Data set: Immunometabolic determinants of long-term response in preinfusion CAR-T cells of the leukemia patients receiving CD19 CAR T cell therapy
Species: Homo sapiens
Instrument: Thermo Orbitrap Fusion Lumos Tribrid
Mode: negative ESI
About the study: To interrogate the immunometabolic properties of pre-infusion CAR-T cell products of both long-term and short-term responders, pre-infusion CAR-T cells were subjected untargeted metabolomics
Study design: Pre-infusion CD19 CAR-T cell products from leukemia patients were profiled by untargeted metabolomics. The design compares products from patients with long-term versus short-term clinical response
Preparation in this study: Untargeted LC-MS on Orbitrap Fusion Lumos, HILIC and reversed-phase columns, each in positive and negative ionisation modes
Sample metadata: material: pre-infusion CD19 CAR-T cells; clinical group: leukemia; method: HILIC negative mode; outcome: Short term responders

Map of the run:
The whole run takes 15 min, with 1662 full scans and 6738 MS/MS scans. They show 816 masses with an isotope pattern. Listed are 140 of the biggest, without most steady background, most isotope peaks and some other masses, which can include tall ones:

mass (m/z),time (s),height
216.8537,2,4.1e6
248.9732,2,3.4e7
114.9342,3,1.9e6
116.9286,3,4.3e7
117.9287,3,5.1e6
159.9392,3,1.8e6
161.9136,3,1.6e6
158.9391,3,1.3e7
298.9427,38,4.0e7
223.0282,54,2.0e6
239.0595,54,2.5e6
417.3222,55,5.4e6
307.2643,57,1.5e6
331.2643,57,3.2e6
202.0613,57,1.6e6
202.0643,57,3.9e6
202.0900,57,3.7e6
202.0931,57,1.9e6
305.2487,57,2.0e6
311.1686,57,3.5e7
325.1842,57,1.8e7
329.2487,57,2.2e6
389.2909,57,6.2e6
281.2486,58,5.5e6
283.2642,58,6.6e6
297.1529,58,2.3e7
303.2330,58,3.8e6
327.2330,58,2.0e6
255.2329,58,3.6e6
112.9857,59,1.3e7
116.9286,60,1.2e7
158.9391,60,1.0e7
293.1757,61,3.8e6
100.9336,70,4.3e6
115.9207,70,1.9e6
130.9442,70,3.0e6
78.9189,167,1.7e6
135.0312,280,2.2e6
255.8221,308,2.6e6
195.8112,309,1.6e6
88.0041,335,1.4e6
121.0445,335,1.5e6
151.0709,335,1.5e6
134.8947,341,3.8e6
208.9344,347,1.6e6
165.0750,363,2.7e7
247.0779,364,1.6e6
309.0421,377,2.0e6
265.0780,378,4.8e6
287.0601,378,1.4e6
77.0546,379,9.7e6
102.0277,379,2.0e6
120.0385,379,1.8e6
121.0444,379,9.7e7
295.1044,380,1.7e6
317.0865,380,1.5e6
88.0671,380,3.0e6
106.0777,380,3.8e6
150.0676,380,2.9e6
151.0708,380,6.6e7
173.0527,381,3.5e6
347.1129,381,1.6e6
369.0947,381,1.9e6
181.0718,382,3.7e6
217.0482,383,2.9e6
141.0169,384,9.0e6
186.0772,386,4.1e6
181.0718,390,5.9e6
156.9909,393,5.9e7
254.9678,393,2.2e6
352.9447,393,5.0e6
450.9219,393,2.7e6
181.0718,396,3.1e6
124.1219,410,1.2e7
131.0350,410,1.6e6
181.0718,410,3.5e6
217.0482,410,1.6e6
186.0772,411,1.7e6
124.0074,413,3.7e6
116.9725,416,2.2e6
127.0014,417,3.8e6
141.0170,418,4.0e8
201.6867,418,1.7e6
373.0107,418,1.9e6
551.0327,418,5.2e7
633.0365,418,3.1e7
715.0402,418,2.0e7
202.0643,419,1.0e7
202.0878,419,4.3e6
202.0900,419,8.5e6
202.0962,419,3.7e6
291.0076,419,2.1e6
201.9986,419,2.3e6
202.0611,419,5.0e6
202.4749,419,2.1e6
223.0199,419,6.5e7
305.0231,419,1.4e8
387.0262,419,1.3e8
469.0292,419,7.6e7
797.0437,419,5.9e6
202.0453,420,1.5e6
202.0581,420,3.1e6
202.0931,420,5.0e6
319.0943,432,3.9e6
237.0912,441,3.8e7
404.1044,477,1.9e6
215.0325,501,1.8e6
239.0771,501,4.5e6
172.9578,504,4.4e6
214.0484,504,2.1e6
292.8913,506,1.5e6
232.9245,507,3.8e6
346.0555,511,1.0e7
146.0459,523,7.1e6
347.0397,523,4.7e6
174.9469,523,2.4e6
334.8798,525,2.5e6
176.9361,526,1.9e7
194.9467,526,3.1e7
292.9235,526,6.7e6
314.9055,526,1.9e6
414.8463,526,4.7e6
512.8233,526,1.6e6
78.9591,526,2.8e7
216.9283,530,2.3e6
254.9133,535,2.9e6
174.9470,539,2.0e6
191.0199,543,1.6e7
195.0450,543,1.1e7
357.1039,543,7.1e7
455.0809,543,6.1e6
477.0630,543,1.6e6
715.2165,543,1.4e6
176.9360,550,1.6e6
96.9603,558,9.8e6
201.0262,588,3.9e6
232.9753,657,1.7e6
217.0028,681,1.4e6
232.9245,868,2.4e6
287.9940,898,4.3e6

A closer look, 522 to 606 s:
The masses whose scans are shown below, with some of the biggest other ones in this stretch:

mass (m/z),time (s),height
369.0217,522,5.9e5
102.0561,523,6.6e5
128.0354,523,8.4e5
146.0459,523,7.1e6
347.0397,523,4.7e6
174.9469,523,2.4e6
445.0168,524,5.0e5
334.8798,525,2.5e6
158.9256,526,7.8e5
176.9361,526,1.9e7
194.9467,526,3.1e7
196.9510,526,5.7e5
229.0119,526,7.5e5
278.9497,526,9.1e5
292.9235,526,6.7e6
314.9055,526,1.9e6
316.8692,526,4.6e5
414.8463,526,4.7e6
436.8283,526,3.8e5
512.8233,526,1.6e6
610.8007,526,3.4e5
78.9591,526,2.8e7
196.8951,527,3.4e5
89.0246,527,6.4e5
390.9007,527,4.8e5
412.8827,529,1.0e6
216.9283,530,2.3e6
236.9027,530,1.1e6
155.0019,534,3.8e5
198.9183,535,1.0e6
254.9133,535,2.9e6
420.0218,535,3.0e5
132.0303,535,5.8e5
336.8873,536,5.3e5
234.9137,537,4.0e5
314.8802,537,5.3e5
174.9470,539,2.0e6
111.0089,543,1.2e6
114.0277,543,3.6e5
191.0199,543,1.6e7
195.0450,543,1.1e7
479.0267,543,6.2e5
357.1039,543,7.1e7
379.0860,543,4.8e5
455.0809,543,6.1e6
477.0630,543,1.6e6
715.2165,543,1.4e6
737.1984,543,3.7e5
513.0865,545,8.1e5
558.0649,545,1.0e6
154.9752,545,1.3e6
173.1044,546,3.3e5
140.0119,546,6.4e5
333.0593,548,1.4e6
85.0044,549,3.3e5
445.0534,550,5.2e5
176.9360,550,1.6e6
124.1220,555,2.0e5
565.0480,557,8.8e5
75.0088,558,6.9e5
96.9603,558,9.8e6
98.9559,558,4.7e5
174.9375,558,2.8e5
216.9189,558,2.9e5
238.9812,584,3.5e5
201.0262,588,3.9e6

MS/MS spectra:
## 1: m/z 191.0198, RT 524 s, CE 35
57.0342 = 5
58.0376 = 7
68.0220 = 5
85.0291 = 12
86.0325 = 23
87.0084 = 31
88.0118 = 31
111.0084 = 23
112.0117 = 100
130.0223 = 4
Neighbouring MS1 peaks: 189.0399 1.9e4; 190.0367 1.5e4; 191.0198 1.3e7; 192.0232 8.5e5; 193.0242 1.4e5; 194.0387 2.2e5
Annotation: The ion is C6H7O7-. Much of the strong signal is not assigned to this ion.

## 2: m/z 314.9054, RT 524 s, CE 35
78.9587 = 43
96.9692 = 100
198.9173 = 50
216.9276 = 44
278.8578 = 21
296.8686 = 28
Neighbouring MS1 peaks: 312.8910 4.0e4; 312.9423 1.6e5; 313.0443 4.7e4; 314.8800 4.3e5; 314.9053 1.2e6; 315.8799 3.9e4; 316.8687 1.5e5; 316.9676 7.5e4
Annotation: Likely inorganic or metal-containing ion.

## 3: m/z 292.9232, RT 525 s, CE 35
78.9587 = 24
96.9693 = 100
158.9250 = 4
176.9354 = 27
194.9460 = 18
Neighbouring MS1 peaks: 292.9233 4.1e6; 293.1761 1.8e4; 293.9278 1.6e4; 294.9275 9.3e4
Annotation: Likely inorganic or metal-containing ion.

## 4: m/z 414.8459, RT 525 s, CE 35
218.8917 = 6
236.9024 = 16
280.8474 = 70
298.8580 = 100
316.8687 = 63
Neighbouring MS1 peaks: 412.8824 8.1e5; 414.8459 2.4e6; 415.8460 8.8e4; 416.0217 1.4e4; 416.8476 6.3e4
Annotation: Likely inorganic or metal-containing ion.

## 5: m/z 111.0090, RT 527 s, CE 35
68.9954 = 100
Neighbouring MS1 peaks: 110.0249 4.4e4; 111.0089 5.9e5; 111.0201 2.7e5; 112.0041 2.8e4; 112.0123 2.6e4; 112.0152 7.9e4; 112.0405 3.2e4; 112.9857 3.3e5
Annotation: Appears at about the same time as scan 1, which has this ion among its fragments, so it may be a piece broken off in the ion source. From this scan alone: The ion is C5H3O3-. This scan alone may not settle the call. Much of the strong signal is not assigned to this ion.

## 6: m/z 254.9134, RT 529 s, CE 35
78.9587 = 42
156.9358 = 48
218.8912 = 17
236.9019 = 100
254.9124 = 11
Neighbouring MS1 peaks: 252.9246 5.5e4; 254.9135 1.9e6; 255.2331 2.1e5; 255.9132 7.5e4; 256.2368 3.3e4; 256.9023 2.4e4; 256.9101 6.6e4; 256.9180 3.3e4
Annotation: Likely inorganic or metal-containing ion.

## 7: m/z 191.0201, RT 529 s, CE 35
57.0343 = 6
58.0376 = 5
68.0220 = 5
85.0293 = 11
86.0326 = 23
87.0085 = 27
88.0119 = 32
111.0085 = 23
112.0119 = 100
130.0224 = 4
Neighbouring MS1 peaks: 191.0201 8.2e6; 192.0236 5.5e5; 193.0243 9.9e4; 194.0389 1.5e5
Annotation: The ion is C6H7O7-. Much of the strong signal is not assigned to this ion.

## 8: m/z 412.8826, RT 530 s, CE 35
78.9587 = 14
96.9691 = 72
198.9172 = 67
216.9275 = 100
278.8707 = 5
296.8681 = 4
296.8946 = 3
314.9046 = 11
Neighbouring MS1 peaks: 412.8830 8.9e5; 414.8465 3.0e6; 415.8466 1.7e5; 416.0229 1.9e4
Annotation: Likely inorganic or metal-containing ion.

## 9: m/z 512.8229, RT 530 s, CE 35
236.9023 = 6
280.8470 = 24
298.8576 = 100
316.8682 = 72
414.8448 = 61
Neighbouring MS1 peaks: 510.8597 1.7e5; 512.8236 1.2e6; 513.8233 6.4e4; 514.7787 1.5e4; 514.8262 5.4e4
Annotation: Likely inorganic or metal-containing ion.

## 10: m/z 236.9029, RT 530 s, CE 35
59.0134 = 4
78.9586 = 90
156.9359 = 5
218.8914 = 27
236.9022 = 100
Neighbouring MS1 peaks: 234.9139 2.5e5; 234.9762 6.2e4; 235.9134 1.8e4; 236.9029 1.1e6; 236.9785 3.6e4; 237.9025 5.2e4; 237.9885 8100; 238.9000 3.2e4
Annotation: Likely inorganic or metal-containing ion.

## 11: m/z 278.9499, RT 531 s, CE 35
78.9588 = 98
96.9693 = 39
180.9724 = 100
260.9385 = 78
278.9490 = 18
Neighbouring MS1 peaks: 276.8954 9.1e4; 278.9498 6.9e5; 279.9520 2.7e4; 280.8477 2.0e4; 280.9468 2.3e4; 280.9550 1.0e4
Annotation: Likely inorganic or metal-containing ion.

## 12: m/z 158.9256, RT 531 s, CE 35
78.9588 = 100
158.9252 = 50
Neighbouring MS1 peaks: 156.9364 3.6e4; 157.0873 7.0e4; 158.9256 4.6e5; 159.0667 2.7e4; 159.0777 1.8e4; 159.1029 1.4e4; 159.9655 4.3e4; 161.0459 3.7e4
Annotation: Likely inorganic or metal-containing ion.

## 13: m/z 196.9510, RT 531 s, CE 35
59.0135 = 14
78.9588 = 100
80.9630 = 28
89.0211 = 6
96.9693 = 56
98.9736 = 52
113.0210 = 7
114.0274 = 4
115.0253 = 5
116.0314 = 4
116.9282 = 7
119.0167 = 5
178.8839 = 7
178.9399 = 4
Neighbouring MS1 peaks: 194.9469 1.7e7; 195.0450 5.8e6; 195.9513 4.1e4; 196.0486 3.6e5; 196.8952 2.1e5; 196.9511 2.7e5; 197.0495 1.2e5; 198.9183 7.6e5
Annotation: Likely inorganic or metal-containing ion. The spectrum may be mixed.

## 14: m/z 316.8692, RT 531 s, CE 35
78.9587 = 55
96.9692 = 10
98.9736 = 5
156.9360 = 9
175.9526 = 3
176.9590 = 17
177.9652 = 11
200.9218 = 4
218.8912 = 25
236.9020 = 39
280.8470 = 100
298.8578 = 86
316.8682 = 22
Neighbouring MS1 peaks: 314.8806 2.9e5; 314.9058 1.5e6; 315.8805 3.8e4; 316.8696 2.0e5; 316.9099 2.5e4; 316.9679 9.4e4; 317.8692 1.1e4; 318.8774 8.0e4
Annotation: Likely inorganic or metal-containing ion.

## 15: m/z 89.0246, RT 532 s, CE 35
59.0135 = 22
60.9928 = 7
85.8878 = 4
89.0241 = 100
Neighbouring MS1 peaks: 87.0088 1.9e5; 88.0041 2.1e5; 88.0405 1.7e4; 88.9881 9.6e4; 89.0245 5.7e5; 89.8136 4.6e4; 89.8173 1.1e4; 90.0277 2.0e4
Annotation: Likely formula C3H6O3 ([M-H]-, ion C3H5O3-).
Peak formulas, by exact mass:
- 89.0241 C3H5O3- (precursor)
- 60.9928 CHO3-
- 59.0135 C2H3O2-
Structure candidates for C3H6O3 [M-H]-, most likely first:
- oxetane-2,2-diol, OC1(O)CCO1: 26%
- 3-hydroxypropionic acid, O=C(O)CCO: 9%
- 3-(hydroxymethyl)oxiran-2-ol, OCC1OC1O: 9%
- Methoxyacetic acid, COCC(=O)O: 6%
- something else: 50%

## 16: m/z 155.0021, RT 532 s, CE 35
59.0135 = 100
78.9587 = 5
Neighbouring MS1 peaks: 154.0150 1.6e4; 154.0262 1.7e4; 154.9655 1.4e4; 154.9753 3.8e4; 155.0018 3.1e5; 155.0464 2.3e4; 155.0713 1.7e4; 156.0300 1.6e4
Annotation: Likely inorganic or metal-containing ion. This scan alone may not settle the call.

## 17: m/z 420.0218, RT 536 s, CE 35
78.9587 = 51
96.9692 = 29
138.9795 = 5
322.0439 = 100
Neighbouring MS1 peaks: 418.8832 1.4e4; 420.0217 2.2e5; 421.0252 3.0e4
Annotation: Neutral losses: H3PO4 to 322.0439. Candidate ion formulas, none certain: C9H16N3O12P2- 0.78. If right, neutral C9H17N3O12P2, [M-H]-. Under C9H16N3O12P2-: fragment formulas: 322.0439 C9H13N3O8P-, 138.9795 C2H4O5P-, 96.9692 H2O4P-, 78.9587 O3P-. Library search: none.

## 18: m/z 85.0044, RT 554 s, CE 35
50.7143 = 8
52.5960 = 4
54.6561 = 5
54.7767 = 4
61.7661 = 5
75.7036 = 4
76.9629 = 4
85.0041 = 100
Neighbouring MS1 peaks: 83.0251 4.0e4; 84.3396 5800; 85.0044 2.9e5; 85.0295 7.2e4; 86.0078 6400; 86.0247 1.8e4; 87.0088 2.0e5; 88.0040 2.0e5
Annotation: The ion is C2HN2O2-. This scan alone may not settle the call.

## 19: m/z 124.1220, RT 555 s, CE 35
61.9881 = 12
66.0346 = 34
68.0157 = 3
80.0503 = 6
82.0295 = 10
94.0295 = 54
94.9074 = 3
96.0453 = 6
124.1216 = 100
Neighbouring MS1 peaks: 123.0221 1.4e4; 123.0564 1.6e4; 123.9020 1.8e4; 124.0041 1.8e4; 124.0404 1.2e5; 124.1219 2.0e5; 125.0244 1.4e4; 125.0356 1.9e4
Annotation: Formula: undetermined. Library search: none.

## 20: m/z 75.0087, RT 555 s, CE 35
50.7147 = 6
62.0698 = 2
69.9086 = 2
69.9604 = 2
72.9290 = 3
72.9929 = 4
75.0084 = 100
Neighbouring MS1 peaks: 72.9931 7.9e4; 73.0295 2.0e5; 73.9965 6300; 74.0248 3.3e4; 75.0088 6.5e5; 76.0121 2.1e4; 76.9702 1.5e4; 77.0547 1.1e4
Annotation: The ion is C2H3O3-. May be an in-source fragment.

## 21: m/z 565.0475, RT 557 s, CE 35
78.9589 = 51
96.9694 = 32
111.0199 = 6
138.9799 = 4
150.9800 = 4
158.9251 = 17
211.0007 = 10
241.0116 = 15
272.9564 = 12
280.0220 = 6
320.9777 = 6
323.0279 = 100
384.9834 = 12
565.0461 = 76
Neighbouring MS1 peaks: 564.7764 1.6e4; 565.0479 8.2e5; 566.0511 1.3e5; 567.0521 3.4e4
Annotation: Likely formula C15H24N2O17P2 ([M-H]-, ion C15H23N2O17P2-). Likely class: Pyrimidine nucleotides.
Peak formulas, by exact mass:
- 565.0461 C15H23N2O17P2- (precursor)
- 384.9834 C9H11N2O11P2-
- 323.0279 C9H12N2O9P-
- 320.9777 C6H11O11P2-
- 280.0220 C8H11NO8P-
- 272.9564 C5H7O9P2-
- 241.0116 C6H10O8P-
- 211.0007 C5H8O7P-
- 150.9800 C3H4O5P-
- 138.9799 C2H4O5P-
- 111.0199 C4H3N2O2-
- 96.9694 H2O4P-
- 78.9589 O3P-

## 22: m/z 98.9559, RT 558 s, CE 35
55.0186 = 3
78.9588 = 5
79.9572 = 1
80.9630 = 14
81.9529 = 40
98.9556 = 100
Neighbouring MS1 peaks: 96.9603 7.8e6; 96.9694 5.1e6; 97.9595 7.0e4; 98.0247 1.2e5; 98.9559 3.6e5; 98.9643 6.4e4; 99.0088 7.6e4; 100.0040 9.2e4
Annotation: Likely inorganic or metal-containing ion.

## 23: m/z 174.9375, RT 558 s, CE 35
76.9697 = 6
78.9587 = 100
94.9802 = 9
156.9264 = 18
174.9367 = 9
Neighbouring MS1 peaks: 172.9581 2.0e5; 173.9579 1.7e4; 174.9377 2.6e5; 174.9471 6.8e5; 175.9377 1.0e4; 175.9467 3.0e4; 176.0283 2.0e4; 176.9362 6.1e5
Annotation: Likely inorganic or metal-containing ion. The spectrum may be mixed.

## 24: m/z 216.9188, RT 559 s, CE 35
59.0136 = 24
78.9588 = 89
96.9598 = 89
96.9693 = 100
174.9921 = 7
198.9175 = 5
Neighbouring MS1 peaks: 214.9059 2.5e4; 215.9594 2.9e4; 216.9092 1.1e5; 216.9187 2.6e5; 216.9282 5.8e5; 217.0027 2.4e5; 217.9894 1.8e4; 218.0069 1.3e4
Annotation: Likely inorganic or metal-containing ion. The spectrum may be mixed.

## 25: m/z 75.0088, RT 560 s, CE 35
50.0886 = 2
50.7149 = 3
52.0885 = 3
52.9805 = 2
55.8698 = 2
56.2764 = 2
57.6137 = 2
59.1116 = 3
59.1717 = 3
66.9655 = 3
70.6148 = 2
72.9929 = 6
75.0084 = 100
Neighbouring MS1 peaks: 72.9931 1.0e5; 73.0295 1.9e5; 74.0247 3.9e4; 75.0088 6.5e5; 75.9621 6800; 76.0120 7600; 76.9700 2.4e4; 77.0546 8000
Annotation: Likely formula C2H4O3 ([M-H]-, ion C2H3O3-).

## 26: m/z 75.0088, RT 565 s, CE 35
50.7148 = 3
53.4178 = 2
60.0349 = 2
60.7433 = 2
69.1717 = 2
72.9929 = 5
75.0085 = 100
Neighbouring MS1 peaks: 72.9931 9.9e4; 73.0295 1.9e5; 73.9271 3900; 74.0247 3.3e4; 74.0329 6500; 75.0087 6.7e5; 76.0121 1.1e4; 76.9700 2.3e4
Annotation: The ion is C2H3O3-. This scan alone may not settle the call.

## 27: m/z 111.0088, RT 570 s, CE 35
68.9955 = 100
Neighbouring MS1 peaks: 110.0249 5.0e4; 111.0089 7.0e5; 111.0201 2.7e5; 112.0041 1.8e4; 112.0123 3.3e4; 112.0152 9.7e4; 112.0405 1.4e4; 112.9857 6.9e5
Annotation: This mass peaks at the same time as that of scan 1, which has this ion among its fragments, so it may be a piece broken off in the ion source. From this scan alone: The ion is C5H3O3-. This scan alone may not settle the call. Much of the strong signal is not assigned to this ion.

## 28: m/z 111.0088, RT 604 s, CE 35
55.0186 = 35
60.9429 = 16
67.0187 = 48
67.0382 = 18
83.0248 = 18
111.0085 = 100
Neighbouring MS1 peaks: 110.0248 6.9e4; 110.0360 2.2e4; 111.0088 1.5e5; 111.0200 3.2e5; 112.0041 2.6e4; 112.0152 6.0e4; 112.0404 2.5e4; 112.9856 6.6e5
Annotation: This mass peaks at the same time as that of scan 1, which has this ion among its fragments, so it may be a piece broken off in the ion source. From this scan alone: Likely formula C5H4O3 ([M-H]-, ion C5H3O3-). The spectrum may be mixed.
Peak formulas, by exact mass:
- 111.0085 C5H3O3- (precursor)
- 67.0187 C4H3O-
- 55.0186 C3H3O-
Structure candidates for C5H4O3 [M-H]-, most likely first:
- 5-oxo-2H-furan-3-carbaldehyde, O=CC1=CC(=O)OC1: 14%
- 3-Furoic acid, O=C(O)c1ccoc1: 11%
- 2,5-dimethylidene-1,3-dioxolan-4-one, C=c1oc(=C)c(=O)o1: 6%
- something else: 69%

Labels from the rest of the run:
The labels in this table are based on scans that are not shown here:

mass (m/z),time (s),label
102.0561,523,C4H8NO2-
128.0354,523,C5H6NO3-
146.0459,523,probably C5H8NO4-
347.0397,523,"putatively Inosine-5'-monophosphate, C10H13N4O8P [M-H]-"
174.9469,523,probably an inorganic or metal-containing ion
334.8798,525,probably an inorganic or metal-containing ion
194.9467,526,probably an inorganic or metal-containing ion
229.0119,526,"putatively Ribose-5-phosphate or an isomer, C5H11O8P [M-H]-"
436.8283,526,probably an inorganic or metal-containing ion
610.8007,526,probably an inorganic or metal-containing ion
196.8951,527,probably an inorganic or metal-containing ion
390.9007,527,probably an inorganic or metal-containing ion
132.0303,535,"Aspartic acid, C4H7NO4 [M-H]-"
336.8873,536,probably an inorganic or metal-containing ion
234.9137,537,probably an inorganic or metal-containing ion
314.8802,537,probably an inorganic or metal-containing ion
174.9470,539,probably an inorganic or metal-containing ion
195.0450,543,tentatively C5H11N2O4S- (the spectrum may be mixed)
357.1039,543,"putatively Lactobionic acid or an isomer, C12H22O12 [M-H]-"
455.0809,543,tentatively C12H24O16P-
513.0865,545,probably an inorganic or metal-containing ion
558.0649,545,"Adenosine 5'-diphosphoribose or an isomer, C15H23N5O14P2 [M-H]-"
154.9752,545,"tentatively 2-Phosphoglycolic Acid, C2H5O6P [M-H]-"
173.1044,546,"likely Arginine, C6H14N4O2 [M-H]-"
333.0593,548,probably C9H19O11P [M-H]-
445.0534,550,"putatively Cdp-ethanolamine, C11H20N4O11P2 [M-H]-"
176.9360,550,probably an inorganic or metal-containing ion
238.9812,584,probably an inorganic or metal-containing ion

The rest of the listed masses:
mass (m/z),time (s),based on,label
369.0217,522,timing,probably [M+Na-2H]- of the molecule that gives 347.0397 (putatively Inosine-5'-monophosphate)
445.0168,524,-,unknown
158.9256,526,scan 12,probably an inorganic or metal-containing ion
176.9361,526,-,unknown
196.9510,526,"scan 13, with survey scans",probably an isotope peak of 194.9467
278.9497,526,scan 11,probably an inorganic or metal-containing ion
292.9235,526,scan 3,probably an inorganic or metal-containing ion
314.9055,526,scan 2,probably an inorganic or metal-containing ion
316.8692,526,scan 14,probably an inorganic or metal-containing ion
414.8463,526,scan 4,probably an inorganic or metal-containing ion
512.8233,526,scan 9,probably an inorganic or metal-containing ion
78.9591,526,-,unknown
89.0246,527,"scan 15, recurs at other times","probably C3H6O3 [M-H]- (perhaps background, or a peak's tail)"
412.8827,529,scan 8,probably an inorganic or metal-containing ion
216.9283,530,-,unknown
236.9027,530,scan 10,probably an inorganic or metal-containing ion
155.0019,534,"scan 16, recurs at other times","probably an inorganic or metal-containing ion (perhaps background, or a peak's tail)"
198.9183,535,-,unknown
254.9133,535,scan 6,probably an inorganic or metal-containing ion
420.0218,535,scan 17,unknown
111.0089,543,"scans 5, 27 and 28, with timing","C5H3O3-, probably an in-source fragment of the molecule that gives 191.0199 (C6H7O7-)"
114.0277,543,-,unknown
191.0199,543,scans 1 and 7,probably C6H7O7- (the spectrum may be mixed)
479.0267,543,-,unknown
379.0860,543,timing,probably [M+Na-2H]- of the molecule that gives 357.1039 (putatively Lactobionic acid or an isomer)
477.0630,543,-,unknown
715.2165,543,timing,probably [2M-H]- of the molecule that gives 357.1039 (putatively Lactobionic acid or an isomer)
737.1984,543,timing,probably [2M+Na-2H]- of the molecule that gives 357.1039 (putatively Lactobionic acid or an isomer)
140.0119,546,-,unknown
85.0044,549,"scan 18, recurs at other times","probably C2HN2O2- (perhaps background, or a peak's tail)"
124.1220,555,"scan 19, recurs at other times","unknown (perhaps background, or a peak's tail)"
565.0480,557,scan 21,probably C15H24N2O17P2 [M-H]-
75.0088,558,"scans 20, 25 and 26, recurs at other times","probably C2H4O3 [M-H]- (perhaps background, or a peak's tail)"
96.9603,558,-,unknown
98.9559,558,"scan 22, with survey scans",probably an isotope peak of 96.9603
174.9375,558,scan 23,probably an inorganic or metal-containing ion
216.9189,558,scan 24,probably an inorganic or metal-containing ion
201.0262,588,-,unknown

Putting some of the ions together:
- At 523 s, 2 masses probably come from one molecule, putatively Inosine-5'-monophosphate (C10H13N4O8P): 347.0397 [M-H]- and 369.0217 [M+Na-2H]-.
- At 543 s, 4 masses probably come from one molecule, putatively Lactobionic acid or an isomer (C12H22O12): 357.1039 [M-H]-, 379.0860 [M+Na-2H]-, 715.2165 [2M-H]- and 737.1984 [2M+Na-2H]-.